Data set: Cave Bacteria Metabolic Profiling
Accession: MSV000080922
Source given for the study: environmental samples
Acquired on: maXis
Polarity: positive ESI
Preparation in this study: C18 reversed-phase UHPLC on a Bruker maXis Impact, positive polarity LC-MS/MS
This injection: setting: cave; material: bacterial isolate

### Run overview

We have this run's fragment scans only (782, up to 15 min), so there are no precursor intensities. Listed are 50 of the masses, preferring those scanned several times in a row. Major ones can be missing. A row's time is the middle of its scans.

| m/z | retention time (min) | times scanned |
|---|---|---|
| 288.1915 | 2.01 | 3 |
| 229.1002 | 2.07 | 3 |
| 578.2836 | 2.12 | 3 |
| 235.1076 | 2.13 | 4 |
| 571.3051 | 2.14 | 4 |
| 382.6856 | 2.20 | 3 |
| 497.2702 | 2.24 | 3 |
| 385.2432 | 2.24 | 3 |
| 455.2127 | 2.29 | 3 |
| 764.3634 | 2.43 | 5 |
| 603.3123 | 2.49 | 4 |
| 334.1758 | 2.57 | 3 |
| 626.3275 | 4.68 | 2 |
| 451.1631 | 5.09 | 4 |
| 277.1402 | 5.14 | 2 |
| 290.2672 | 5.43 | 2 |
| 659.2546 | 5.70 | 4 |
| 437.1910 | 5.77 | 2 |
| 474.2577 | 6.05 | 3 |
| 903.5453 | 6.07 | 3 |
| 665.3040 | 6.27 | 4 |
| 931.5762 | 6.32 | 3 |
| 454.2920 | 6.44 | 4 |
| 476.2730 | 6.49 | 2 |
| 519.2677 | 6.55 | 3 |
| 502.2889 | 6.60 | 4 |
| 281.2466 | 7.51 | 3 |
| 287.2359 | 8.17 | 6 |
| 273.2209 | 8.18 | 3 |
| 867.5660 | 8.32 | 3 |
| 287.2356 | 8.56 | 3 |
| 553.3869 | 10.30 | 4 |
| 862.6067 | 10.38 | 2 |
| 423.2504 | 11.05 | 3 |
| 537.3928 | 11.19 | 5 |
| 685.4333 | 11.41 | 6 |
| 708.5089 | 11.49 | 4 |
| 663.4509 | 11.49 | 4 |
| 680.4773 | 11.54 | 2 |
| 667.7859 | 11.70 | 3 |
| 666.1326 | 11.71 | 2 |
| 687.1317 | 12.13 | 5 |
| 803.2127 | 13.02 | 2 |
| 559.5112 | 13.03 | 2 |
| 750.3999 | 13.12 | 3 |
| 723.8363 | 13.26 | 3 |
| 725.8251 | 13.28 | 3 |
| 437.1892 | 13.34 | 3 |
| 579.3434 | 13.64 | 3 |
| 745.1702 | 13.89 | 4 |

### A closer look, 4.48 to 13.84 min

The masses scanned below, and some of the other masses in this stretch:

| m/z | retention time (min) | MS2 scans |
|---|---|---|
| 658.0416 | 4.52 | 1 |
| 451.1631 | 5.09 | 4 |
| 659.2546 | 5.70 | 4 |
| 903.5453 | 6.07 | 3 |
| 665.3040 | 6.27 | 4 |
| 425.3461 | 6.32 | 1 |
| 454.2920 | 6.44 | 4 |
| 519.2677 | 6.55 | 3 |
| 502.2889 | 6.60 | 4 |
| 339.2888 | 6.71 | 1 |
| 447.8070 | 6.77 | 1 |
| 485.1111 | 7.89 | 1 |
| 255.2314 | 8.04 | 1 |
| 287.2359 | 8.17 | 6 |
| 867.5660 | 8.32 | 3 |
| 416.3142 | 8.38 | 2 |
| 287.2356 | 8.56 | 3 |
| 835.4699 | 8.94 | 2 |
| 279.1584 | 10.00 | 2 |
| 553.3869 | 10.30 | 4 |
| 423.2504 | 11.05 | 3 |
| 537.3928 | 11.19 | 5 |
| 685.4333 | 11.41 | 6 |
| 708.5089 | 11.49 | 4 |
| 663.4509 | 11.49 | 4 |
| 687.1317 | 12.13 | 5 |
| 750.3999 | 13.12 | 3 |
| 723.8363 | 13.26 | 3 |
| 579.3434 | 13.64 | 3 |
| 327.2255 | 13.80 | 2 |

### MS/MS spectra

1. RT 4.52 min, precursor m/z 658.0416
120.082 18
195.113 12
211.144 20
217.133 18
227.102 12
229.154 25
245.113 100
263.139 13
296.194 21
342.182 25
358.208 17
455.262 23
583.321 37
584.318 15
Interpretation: Unassigned.

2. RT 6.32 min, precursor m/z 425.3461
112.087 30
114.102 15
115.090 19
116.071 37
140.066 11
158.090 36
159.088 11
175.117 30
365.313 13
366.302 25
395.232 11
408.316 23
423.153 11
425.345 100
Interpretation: Likely formula C23H44N4O3 ([M+H]+, ion C23H45N4O3+).

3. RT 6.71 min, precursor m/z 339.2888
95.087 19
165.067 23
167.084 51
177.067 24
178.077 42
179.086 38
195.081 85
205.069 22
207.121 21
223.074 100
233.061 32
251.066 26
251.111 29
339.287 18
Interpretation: Small ions: 95.087 C7H11+.

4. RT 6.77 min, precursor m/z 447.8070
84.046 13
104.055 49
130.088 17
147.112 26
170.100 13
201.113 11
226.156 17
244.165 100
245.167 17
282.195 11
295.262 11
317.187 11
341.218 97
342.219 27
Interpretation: Small ions: 130.088 C6H12NO2+, 84.046 C4H6NO+.

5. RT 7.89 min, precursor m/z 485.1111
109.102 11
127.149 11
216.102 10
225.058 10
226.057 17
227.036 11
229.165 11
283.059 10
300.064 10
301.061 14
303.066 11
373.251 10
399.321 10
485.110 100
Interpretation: Composition C23H21F3N2NaO3S+; not identified further. Another ion of the same compound would help confirm this.
Peak formulas, by exact mass: 109.102: C8H13+; 485.110: precursor

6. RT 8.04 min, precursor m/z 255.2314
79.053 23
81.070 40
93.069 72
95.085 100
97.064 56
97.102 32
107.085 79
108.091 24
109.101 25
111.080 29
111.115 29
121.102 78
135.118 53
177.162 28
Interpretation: Best formula C16H30O2 as [M+H]+; not identified further.
Peak formulas, by exact mass: 79.053: C6H7+; 81.070: C6H9+; 93.069: C7H9+; 95.085: C7H11+; 97.064: C6H9O+; 97.102: C7H13+; 107.085: C8H11+; 109.101: C8H13+; 111.080: C7H11O+; 111.115: C8H15+; 121.102: C9H13+; 135.118: C10H15+; 177.162: C13H21+

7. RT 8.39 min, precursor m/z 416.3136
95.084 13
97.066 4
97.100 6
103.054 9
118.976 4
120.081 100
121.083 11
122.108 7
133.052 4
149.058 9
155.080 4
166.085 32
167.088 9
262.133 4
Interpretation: Likely formula C26H41NO3 ([M+H]+, ion C26H42NO3+).
Peak formulas, by exact mass: 97.066: C6H9O+; 97.100: C7H13+; 103.054: C8H7+; 120.081: C8H10N+; 149.058: C9H9O2+; 166.085: C9H12NO2+

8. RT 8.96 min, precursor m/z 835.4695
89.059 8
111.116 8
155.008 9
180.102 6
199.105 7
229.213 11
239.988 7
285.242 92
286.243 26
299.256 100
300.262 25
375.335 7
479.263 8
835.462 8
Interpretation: Small ions: 111.116 C8H15+, 89.059 C4H9O2+.

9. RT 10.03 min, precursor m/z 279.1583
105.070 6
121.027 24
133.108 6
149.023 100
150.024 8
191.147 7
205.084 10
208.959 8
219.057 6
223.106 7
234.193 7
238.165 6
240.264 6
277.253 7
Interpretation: Likely formula C16H22O4 ([M+H]+, ion C16H23O4+).
Structure candidates for C16H22O4 [M+H]+, most likely first: Dibutyl phthalate, CCCCOC(=O)c1ccccc1C(=O)OCCCC 0.26; Octyl hydrogen phthalate, CCCCCCCCOC(=O)c1ccccc1C(=O)O 0.07; Diisobutyl phthalate, CC(C)COC(=O)c1ccccc1C(=O)OCC(C)C 0.04; Butyl isobutyl phthalate, CCCCOC(=O)c1ccccc1C(=O)OCC(C)C 0.03; other 0.60
Peak formulas, by exact mass: 105.070: C8H9+; 121.027: C7H5O2+; 149.023: C8H5O3+; 205.084: C12H13O3+ loss of C4H10O

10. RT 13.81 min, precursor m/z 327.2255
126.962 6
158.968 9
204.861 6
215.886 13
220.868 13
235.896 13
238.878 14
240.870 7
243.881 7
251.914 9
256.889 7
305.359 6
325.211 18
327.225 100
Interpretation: Unknown.

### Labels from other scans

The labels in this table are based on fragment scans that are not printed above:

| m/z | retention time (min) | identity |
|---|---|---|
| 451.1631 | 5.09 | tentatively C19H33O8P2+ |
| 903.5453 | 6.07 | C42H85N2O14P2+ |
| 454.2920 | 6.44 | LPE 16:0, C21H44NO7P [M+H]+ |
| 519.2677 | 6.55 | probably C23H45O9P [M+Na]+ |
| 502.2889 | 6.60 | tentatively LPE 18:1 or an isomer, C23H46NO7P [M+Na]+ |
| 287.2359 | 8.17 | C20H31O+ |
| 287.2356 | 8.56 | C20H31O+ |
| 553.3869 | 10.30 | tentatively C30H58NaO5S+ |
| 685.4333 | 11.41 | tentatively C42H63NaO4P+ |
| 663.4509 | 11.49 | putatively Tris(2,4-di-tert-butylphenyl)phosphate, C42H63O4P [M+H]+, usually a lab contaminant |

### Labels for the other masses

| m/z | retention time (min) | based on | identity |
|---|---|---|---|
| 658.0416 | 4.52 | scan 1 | not assigned |
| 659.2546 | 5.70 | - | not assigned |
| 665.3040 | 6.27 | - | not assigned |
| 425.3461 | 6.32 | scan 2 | probably C23H44N4O3 [M+H]+ |
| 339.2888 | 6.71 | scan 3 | not assigned |
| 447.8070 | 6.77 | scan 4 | not assigned |
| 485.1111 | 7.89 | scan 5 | probably C23H21F3N2NaO3S+ |
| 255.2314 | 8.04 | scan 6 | probably C16H30O2 [M+H]+ |
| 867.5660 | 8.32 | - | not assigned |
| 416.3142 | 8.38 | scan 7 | probably C26H41NO3 [M+H]+ |
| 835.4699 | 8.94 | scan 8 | not assigned |
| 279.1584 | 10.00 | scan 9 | probably C16H22O4 [M+H]+ |
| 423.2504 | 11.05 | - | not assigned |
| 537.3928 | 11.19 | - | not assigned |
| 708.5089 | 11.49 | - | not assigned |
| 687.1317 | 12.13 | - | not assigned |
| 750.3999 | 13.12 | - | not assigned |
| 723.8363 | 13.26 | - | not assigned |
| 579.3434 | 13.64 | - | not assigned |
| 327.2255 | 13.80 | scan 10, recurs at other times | not assigned (perhaps background, or a peak's tail) |